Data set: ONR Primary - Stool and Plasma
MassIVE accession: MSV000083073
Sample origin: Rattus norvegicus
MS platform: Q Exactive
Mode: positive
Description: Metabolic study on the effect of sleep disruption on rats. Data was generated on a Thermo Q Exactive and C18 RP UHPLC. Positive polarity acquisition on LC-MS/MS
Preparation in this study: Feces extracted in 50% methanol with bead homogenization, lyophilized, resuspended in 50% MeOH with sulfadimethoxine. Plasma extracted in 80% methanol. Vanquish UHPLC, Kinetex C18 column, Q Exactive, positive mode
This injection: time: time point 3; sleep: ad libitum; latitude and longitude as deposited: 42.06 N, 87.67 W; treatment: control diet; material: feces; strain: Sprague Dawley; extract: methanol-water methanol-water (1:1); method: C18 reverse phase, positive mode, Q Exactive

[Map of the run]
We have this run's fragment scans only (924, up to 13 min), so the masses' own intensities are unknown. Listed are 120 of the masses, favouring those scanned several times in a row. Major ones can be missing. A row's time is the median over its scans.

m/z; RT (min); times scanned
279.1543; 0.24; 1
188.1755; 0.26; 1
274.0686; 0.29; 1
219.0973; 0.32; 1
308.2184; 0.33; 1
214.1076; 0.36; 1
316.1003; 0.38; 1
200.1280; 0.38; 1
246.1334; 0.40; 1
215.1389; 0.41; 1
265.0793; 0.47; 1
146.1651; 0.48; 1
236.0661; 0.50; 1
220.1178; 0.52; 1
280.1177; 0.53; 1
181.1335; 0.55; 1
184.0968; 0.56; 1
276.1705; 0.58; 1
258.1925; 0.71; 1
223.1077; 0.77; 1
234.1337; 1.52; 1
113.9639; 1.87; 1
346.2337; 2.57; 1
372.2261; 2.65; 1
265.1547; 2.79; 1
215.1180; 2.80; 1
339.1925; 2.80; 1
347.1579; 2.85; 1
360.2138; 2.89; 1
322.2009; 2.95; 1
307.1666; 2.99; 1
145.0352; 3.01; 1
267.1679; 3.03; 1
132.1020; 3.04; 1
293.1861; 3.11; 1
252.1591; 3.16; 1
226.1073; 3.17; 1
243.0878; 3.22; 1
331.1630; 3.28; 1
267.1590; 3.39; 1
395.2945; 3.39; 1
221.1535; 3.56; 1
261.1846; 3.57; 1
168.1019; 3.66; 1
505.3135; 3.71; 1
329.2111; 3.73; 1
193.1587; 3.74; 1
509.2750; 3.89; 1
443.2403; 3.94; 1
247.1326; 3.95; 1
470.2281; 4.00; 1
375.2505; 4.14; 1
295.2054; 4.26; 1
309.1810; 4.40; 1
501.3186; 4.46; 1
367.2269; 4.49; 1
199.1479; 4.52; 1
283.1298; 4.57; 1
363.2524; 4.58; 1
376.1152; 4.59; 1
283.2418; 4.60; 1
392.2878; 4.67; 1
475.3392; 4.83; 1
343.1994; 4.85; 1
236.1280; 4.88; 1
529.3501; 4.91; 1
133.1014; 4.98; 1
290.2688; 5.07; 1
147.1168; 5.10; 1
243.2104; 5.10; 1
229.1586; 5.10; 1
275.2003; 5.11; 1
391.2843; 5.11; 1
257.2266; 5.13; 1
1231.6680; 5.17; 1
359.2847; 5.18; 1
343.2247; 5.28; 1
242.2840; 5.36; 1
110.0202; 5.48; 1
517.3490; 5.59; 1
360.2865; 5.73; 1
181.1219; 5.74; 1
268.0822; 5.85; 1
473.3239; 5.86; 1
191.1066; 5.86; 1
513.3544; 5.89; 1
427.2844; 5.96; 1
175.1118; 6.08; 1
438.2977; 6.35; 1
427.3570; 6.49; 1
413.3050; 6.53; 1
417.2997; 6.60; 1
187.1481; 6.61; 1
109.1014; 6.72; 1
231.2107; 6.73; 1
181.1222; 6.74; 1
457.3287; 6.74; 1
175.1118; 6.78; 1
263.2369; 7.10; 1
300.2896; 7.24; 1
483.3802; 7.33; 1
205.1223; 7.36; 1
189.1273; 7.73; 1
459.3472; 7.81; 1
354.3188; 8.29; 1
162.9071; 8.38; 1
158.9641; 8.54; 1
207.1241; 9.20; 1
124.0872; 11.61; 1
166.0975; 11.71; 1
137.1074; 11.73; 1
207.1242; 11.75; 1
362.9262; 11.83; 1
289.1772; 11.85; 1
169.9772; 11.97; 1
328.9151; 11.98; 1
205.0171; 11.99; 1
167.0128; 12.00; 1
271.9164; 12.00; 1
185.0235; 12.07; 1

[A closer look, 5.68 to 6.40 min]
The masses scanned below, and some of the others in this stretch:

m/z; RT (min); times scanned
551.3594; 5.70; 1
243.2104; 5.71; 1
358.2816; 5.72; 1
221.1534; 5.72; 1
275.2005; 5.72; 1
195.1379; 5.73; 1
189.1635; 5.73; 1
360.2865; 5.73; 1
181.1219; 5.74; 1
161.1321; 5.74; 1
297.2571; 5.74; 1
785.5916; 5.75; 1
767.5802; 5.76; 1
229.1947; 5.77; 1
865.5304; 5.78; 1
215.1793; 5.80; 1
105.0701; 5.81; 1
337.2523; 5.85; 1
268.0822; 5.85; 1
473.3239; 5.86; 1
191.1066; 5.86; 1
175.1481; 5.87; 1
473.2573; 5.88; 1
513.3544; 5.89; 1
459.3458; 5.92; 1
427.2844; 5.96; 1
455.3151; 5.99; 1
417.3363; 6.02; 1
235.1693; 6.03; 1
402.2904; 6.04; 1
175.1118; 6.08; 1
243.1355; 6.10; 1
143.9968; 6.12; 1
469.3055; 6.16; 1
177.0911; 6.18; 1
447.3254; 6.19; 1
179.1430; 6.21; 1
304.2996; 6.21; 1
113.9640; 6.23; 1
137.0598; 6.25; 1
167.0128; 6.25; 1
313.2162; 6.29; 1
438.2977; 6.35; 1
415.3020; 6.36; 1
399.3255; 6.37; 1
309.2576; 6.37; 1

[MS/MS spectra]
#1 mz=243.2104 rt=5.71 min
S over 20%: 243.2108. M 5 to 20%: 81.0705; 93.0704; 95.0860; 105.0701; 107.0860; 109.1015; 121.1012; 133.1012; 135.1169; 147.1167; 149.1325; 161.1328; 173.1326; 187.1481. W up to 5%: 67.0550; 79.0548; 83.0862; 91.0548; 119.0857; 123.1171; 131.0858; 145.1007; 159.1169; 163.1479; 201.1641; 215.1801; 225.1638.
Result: Composition C18H27+; not identified further.
Fragment ions:
- 67.0550: C5H7+
- 79.0548: C6H7+
- 81.0705: C6H9+
- 83.0862: C6H11+
- 91.0548: C7H7+
- 93.0704: C7H9+
- 95.0860: C7H11+
- 105.0701: C8H9+
- 107.0860: C8H11+
- 109.1015: C8H13+
- 119.0857: C9H11+
- 121.1012: C9H13+
- 123.1171: C9H15+
- 131.0858: C10H11+
- 133.1012: C10H13+
- 135.1169: C10H15+
- 145.1007: C11H13+ (C7H14 lost)
- 147.1167: C11H15+ (C7H12 lost)
- 149.1325: C11H17+ (C7H10 lost)
- 159.1169: C12H15+ (C6H12 lost)
- 161.1328: C12H17+ (C6H10 lost)
- 163.1479: C12H19+ (C6H8 lost)
- 173.1326: C13H17+ (C5H10 lost)
- 187.1481: C14H19+ (C4H8 lost)
- 201.1641: C15H21+ (C3H6 lost)
- 215.1801: C16H23+ (C2H4 lost)
- 243.2108: C18H27+ (precursor)

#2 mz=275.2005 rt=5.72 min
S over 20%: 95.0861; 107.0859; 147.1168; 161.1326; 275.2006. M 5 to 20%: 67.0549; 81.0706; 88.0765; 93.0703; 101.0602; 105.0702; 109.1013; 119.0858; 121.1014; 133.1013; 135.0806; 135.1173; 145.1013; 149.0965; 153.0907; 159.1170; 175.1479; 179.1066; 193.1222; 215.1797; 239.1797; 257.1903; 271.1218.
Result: Composition C18H27O2+; not identified further.
Fragment ions:
- 67.0549: C5H7+
- 81.0706: C6H9+
- 93.0703: C7H9+
- 95.0861: C7H11+
- 101.0602: C5H9O2+
- 105.0702: C8H9+
- 107.0859: C8H11+
- 109.1013: C8H13+
- 119.0858: C9H11+
- 121.1014: C9H13+
- 133.1013: C10H13+
- 135.0806: C9H11O+
- 135.1173: C10H15+
- 145.1013: C11H13+
- 147.1168: C11H15+
- 149.0965: C10H13O+
- 153.0907: C9H13O2+
- 159.1170: C12H15+
- 161.1326: C12H17+
- 175.1479: C13H19+
- 179.1066: C11H15O2+ (C7H12 lost)
- 193.1222: C12H17O2+ (C6H10 lost)
- 215.1797: C16H23+ (C2H4O2 lost)
- 239.1797: C18H23+ (2 H2O lost)
- 257.1903: C18H25O+ (H2O lost)
- 275.2006: C18H27O2+ (precursor)

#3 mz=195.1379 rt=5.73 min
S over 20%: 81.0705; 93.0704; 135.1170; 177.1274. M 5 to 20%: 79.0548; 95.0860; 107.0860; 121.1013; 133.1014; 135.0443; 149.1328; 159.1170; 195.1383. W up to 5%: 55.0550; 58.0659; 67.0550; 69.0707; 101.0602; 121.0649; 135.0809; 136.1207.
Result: Composition C12H19O2+; not identified further. Likely class: Lactones.
Fragment ions:
- 79.0548: C6H7+
- 81.0705: C6H9+
- 93.0704: C7H9+
- 95.0860: C7H11+
- 101.0602: C5H9O2+ (C7H10 lost)
- 107.0860: C8H11+ (C4H8O2 lost)
- 121.1013: C9H13+ (C3H6O2 lost)
- 133.1014: C10H13+ (C2H6O2 lost)
- 135.0809: C9H11O+ (C3H8O lost)
- 135.1170: C10H15+ (C2H4O2 lost)
- 149.1328: C11H17+ (CH2O2 lost)
- 159.1170: C12H15+ (2 H2O lost)
- 177.1274: C12H17O+ (H2O lost)
- 195.1383: C12H19O2+ (precursor)

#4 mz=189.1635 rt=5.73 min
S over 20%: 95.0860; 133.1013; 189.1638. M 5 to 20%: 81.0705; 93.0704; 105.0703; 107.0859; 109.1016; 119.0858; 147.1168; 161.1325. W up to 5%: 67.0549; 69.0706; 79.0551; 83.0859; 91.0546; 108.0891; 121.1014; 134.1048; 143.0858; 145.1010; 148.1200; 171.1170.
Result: Composition C14H21+; not identified further.
Fragment ions:
- 67.0549: C5H7+
- 69.0706: C5H9+
- 79.0551: C6H7+
- 81.0705: C6H9+
- 91.0546: C7H7+ (C7H14 lost)
- 93.0704: C7H9+ (C7H12 lost)
- 95.0860: C7H11+ (C7H10 lost)
- 105.0703: C8H9+ (C6H12 lost)
- 107.0859: C8H11+ (C6H10 lost)
- 109.1016: C8H13+ (C6H8 lost)
- 119.0858: C9H11+ (C5H10 lost)
- 121.1014: C9H13+ (C5H8 lost)
- 133.1013: C10H13+ (C4H8 lost)
- 145.1010: C11H13+ (C3H8 lost)
- 147.1168: C11H15+ (C3H6 lost)
- 161.1325: C12H17+ (C2H4 lost)
- 189.1638: C14H21+ (precursor)

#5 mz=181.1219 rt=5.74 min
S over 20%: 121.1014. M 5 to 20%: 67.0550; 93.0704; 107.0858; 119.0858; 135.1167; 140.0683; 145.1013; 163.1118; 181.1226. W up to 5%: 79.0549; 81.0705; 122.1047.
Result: Ion C11H17O2+, likely [M+H]+ of C11H16O2; structure open.
Fragment ions:
- 67.0550: C5H7+
- 81.0705: C6H9+
- 93.0704: C7H9+ (C4H8O2 lost)
- 107.0858: C8H11+ (C3H6O2 lost)
- 119.0858: C9H11+ (C2H6O2 lost)
- 121.1014: C9H13+ (C2H4O2 lost)
- 135.1167: C10H15+ (CH2O2 lost)
- 145.1013: C11H13+ (2 H2O lost)
- 163.1118: C11H15O+ (H2O lost)
- 181.1226: C11H17O2+ (precursor)

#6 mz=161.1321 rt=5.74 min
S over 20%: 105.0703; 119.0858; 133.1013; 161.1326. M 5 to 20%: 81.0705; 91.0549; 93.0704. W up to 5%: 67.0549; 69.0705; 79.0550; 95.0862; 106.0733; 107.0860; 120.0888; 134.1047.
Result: Composition C12H17+; not identified further.
Fragment ions:
- 67.0549: C5H7+ (C7H10 lost)
- 69.0705: C5H9+ (C7H8 lost)
- 79.0550: C6H7+ (C6H10 lost)
- 81.0705: C6H9+ (C6H8 lost)
- 91.0549: C7H7+ (C5H10 lost)
- 93.0704: C7H9+ (C5H8 lost)
- 95.0862: C7H11+ (C5H6 lost)
- 105.0703: C8H9+ (C4H8 lost)
- 119.0858: C9H11+ (C3H6 lost)
- 133.1013: C10H13+ (C2H4 lost)
- 161.1326: C12H17+ (precursor)

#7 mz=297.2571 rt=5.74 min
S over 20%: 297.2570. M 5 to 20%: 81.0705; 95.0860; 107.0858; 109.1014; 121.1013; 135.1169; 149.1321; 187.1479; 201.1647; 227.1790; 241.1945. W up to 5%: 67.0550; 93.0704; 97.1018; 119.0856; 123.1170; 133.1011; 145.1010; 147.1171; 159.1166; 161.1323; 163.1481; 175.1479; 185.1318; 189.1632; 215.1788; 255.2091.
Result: Composition C22H33+; not identified further.
Fragment ions:
- 67.0550: C5H7+
- 81.0705: C6H9+
- 93.0704: C7H9+
- 95.0860: C7H11+
- 97.1018: C7H13+
- 107.0858: C8H11+
- 109.1014: C8H13+
- 119.0856: C9H11+
- 121.1013: C9H13+
- 123.1170: C9H15+
- 133.1011: C10H13+
- 135.1169: C10H15+
- 145.1010: C11H13+
- 147.1171: C11H15+
- 149.1321: C11H17+
- 159.1166: C12H15+
- 161.1323: C12H17+
- 163.1481: C12H19+
- 175.1479: C13H19+
- 187.1479: C14H19+
- 201.1647: C15H21+ (C7H12 lost)
- 297.2570: C22H33+ (precursor)

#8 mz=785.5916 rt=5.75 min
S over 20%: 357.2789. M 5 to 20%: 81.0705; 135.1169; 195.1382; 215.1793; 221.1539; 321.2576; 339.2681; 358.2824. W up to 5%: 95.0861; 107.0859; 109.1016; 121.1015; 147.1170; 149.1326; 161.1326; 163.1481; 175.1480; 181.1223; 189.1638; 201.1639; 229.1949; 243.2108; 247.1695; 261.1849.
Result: Composition C48H81O8+; not identified further. Likely class: Steroids and steroid derivatives.
Fragment ions:
- 81.0705: C6H9+
- 95.0861: C7H11+
- 107.0859: C8H11+
- 109.1016: C8H13+
- 135.1169: C10H15+
- 147.1170: C11H15+
- 149.1326: C11H17+
- 161.1326: C12H17+
- 175.1480: C13H19+
- 189.1638: C14H21+
- 195.1382: C12H19O2+
- 201.1639: C15H21+
- 215.1793: C16H23+
- 221.1539: C14H21O2+
- 243.2108: C18H27+
- 247.1695: C16H23O2+
- 261.1849: C17H25O2+
- 321.2576: C24H33+
- 339.2681: C24H35O+
- 357.2789: C24H37O2+

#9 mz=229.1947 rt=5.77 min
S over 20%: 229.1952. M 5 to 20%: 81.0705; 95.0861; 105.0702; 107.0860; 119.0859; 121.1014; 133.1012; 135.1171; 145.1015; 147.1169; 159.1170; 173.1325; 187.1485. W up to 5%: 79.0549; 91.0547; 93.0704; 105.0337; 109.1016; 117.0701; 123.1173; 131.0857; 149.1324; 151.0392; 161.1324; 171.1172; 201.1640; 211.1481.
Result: Composition C17H25+; not identified further.
Fragment ions:
- 79.0549: C6H7+
- 81.0705: C6H9+
- 91.0547: C7H7+
- 93.0704: C7H9+
- 95.0861: C7H11+
- 105.0702: C8H9+
- 107.0860: C8H11+
- 109.1016: C8H13+
- 117.0701: C9H9+
- 119.0859: C9H11+
- 121.1014: C9H13+
- 123.1173: C9H15+
- 131.0857: C10H11+ (C7H14 lost)
- 133.1012: C10H13+ (C7H12 lost)
- 135.1171: C10H15+ (C7H10 lost)
- 145.1015: C11H13+ (C6H12 lost)
- 147.1169: C11H15+ (C6H10 lost)
- 149.1324: C11H17+ (C6H8 lost)
- 159.1170: C12H15+ (C5H10 lost)
- 161.1324: C12H17+ (C5H8 lost)
- 171.1172: C13H15+ (C4H10 lost)
- 173.1325: C13H17+ (C4H8 lost)
- 187.1485: C14H19+ (C3H6 lost)
- 201.1640: C15H21+ (C2H4 lost)
- 229.1952: C17H25+ (precursor)

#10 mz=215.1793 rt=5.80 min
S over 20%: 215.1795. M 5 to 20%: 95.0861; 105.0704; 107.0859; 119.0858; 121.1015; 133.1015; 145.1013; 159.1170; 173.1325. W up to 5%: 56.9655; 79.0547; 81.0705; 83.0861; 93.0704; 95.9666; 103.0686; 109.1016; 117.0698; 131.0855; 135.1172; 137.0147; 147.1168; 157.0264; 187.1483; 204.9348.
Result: Composition C16H23+; not identified further.
Fragment ions:
- 79.0547: C6H7+
- 81.0705: C6H9+
- 83.0861: C6H11+
- 93.0704: C7H9+
- 95.0861: C7H11+
- 105.0704: C8H9+
- 107.0859: C8H11+
- 109.1016: C8H13+
- 117.0698: C9H9+ (C7H14 lost)
- 119.0858: C9H11+ (C7H12 lost)
- 121.1015: C9H13+ (C7H10 lost)
- 131.0855: C10H11+ (C6H12 lost)
- 133.1015: C10H13+ (C6H10 lost)
- 135.1172: C10H15+ (C6H8 lost)
- 145.1013: C11H13+ (C5H10 lost)
- 147.1168: C11H15+ (C5H8 lost)
- 159.1170: C12H15+ (C4H8 lost)
- 173.1325: C13H17+ (C3H6 lost)
- 187.1483: C14H19+ (C2H4 lost)
- 215.1795: C16H23+ (precursor)

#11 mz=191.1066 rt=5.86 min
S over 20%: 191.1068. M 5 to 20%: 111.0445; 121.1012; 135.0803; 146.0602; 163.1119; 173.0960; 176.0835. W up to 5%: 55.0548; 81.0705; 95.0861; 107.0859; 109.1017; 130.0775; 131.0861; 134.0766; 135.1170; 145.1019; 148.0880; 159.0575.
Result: Composition C12H15O2+; not identified further.
Fragment ions:
- 55.0548: C4H7+
- 81.0705: C6H9+
- 95.0861: C7H11+ (C5H4O2 lost)
- 107.0859: C8H11+ (C4H4O2 lost)
- 109.1017: C8H13+ (C4H2O2 lost)
- 111.0445: C6H7O2+ (C6H8 lost)
- 121.1012: C9H13+ (C3H2O2 lost)
- 130.0775: C10H10+•
- 131.0861: C10H11+ (C2H4O2 lost)
- 135.0803: C9H11O+ (C3H4O lost)
- 135.1170: C10H15+ (C2O2 lost)
- 145.1019: C11H13+ (CH2O2 lost)
- 148.0880: C10H12O+•
- 163.1119: C11H15O+ (CO lost)
- 173.0960: C12H13O+ (H2O lost)
- 176.0835: C11H12O2+•
- 191.1068: C12H15O2+ (precursor)

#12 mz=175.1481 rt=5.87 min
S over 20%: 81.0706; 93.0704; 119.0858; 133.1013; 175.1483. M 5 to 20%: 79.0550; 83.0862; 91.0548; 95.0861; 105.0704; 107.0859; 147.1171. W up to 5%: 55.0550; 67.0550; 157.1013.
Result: Composition C13H19+; not identified further.
Fragment ions:
- 55.0550: C4H7+
- 67.0550: C5H7+
- 79.0550: C6H7+ (C7H12 lost)
- 81.0706: C6H9+ (C7H10 lost)
- 83.0862: C6H11+ (C7H8 lost)
- 91.0548: C7H7+ (C6H12 lost)
- 93.0704: C7H9+ (C6H10 lost)
- 95.0861: C7H11+ (C6H8 lost)
- 105.0704: C8H9+ (C5H10 lost)
- 107.0859: C8H11+ (C5H8 lost)
- 119.0858: C9H11+ (C4H8 lost)
- 133.1013: C10H13+ (C3H6 lost)
- 147.1171: C11H15+ (C2H4 lost)
- 175.1483: C13H19+ (precursor)

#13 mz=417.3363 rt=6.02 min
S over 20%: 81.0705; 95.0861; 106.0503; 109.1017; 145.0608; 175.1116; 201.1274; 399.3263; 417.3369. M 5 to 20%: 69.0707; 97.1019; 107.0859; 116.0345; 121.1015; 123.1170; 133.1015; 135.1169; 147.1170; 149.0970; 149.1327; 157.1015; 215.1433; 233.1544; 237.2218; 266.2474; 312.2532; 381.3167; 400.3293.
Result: Composition C27H45O3+; not identified further.
Fragment ions:
- 69.0707: C5H9+
- 81.0705: C6H9+
- 95.0861: C7H11+
- 97.1019: C7H13+
- 107.0859: C8H11+
- 109.1017: C8H13+
- 121.1015: C9H13+
- 123.1170: C9H15+
- 133.1015: C10H13+
- 135.1169: C10H15+
- 147.1170: C11H15+
- 149.0970: C10H13O+
- 149.1327: C11H17+
- 157.1015: C12H13+
- 175.1116: C12H15O+
- 201.1274: C14H17O+
- 215.1433: C15H19O+
- 233.1544: C15H21O2+
- 237.2218: C16H29O+
- 381.3167: C27H41O+ (2 H2O lost)
- 399.3263: C27H43O2+ (H2O lost)
- 417.3369: C27H45O3+ (precursor)
Ranked candidates for C27H44O3 [M+H]+:
- 3beta,26-dihydroxycholest-5-en-7-one, CC(CO)CCCC(C)C1CCC2C3C(=O)C=C4CC(O)CCC4(C)C3CCC12C, p=11%
- 7-keto-25-hydroxycholesterol, CC(CCCC(C)(C)O)C1CCC2C3C(=O)C=C4CC(O)CCC4(C)C3CCC12C, p=5%
- CC(CCC(C)(C)O)C1CCC2C3C(=O)C=C4CC(C)(O)CCC4(C)C3CCC12C, p=3%
- something else, p=81%

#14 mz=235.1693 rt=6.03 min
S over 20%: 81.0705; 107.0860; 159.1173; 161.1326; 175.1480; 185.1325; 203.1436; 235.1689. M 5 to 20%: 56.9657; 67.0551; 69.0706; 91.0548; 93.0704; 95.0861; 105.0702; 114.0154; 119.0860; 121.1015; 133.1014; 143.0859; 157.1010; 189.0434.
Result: Composition C15H23O2+; not identified further.
Fragment ions:
- 67.0551: C5H7+
- 69.0706: C5H9+
- 81.0705: C6H9+
- 91.0548: C7H7+
- 93.0704: C7H9+
- 95.0861: C7H11+
- 105.0702: C8H9+
- 107.0860: C8H11+
- 119.0860: C9H11+
- 121.1015: C9H13+
- 133.1014: C10H13+
- 157.1010: C12H13+
- 159.1173: C12H15+ (C3H8O2 lost)
- 161.1326: C12H17+ (C3H6O2 lost)
- 175.1480: C13H19+ (C2H4O2 lost)
- 185.1325: C14H17+
- 203.1436: C14H19O+ (CH4O lost)
- 235.1689: C15H23O2+ (precursor)

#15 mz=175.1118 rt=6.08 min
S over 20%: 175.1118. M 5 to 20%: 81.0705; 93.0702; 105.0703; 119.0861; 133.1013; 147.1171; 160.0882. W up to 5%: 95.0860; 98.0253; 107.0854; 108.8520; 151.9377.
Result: Composition C12H15O+; not identified further.
Fragment ions:
- 81.0705: C6H9+ (C6H6O lost)
- 93.0702: C7H9+ (C5H6O lost)
- 95.0860: C7H11+ (C5H4O lost)
- 105.0703: C8H9+ (C4H6O lost)
- 107.0854: C8H11+ (C4H4O lost)
- 119.0861: C9H11+ (C3H4O lost)
- 133.1013: C10H13+ (C2H2O lost)
- 147.1171: C11H15+ (CO lost)
- 160.0882: C11H12O+•
- 175.1118: C12H15O+ (precursor)

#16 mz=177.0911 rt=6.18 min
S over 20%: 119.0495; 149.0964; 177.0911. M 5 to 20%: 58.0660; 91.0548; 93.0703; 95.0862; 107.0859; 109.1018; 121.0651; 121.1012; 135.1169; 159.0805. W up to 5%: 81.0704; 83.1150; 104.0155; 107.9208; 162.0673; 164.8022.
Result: Composition C11H13O2+; not identified further.
Fragment ions:
- 81.0704: C6H9+ (C5H4O2 lost)
- 91.0548: C7H7+ (C4H6O2 lost)
- 93.0703: C7H9+ (C4H4O2 lost)
- 95.0862: C7H11+ (C4H2O2 lost)
- 107.0859: C8H11+ (C3H2O2 lost)
- 119.0495: C8H7O+ (C3H6O lost)
- 121.0651: C8H9O+ (C3H4O lost)
- 121.1012: C9H13+ (C2O2 lost)
- 149.0964: C10H13O+ (CO lost)
- 159.0805: C11H11O+ (H2O lost)
- 162.0673: C10H10O2+•
- 177.0911: C11H13O2+ (precursor)

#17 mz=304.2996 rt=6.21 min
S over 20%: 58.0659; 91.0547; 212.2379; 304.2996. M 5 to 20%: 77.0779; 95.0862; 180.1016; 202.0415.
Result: Benzododecinium, CCCCCCCCCCCC[N+](C)(C)Cc1ccccc1 or a close isomer (C21H38N, [M]+). Likely class: Benzene and substituted derivatives.
Fragment ions:
- 58.0659: C3H8N+
- 91.0547: C7H7+
- 95.0862: C7H11+
- 212.2379: C14H30N+ (C7H8 lost)
- 304.2996: C21H38N+ (precursor)

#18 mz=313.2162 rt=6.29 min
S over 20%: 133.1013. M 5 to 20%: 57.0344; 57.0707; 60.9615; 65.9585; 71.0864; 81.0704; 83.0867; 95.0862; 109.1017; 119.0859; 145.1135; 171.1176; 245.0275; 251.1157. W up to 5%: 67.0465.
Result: Composition C21H29O2+; not identified further.
Fragment ions:
- 57.0344: C3H5O+
- 57.0707: C4H9+
- 71.0864: C5H11+
- 81.0704: C6H9+
- 83.0867: C6H11+
- 95.0862: C7H11+
- 109.1017: C8H13+
- 119.0859: C9H11+
- 133.1013: C10H13+
- 171.1176: C13H15+
Ranked candidates for C21H28O2 [M+H]+:
- CC(=O)OC1CCC2C3CCc4cc(C)ccc4C3CCC12C, p=12%
- CC(=O)OC1CCC2C3CCc4c(C)cccc4C3CCC12C, p=8%
- something else, p=80%

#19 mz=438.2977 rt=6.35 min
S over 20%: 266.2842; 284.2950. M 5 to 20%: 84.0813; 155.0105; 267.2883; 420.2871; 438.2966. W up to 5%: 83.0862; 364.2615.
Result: LPE O-16:1, C21H44NO6P, [M+H]+ (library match). The chain is known only by its carbons and double bonds. (ether lysophosphatidylethanolamine).
Fragment ions:
- 83.0862: C6H11+
- 84.0813: C5H10N+
- 155.0105: C3H8O5P+
- 266.2842: C18H36N+
- 284.2950: C18H38NO+
- 364.2615: C18H39NO4P+ (C3H6O2 lost)
- 420.2871: C21H43NO5P+ (H2O lost)
- 438.2966: C21H45NO6P+ (precursor)

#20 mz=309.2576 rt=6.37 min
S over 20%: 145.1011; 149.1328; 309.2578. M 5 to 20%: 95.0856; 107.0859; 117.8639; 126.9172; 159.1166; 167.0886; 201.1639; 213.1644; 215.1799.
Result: Ion formula probably C23H33+.
Fragment ions:
- 95.0856: C7H11+
- 107.0859: C8H11+
- 145.1011: C11H13+
- 149.1328: C11H17+
- 159.1166: C12H15+
- 201.1639: C15H21+
- 213.1644: C16H21+ (C7H12 lost)
- 215.1799: C16H23+ (C7H10 lost)
- 309.2578: C23H33+ (precursor)

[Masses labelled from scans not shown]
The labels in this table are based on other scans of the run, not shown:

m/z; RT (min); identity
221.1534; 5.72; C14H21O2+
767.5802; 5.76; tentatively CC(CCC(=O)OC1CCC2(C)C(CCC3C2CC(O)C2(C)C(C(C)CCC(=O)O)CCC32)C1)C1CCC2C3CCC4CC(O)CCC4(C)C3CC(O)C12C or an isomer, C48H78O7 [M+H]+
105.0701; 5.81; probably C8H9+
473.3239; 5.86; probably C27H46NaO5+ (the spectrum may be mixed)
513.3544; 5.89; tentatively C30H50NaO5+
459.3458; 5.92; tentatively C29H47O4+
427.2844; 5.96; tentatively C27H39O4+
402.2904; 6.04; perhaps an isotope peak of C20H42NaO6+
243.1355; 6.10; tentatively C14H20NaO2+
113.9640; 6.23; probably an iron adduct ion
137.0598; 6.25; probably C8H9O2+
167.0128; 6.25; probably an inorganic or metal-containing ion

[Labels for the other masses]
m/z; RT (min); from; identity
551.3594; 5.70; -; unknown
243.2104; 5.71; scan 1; C18H27+
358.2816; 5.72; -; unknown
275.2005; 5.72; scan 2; C18H27O2+
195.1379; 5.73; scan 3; C12H19O2+
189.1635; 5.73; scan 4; C14H21+
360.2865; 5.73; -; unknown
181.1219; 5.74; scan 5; probably C11H16O2 [M+H]+
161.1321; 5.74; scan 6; C12H17+
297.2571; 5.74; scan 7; C22H33+
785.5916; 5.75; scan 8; C48H81O8+
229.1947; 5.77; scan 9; C17H25+
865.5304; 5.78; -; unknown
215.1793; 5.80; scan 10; C16H23+
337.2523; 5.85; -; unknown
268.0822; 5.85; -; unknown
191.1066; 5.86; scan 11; C12H15O2+
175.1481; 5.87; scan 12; C13H19+
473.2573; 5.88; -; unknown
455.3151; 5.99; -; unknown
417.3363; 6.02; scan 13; C27H45O3+
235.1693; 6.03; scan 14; C15H23O2+
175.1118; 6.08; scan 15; C12H15O+
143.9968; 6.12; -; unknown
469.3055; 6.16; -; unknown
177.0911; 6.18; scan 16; C11H13O2+
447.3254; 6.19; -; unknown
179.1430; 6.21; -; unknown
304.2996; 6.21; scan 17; Benzododecinium or an isomer, C21H38N [M]+, usually a lab contaminant
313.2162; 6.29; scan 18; C21H29O2+
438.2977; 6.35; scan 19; putatively LPE O-16:1, C21H44NO6P [M+H]+
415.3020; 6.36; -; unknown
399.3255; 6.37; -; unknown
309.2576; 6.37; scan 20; tentatively C23H33+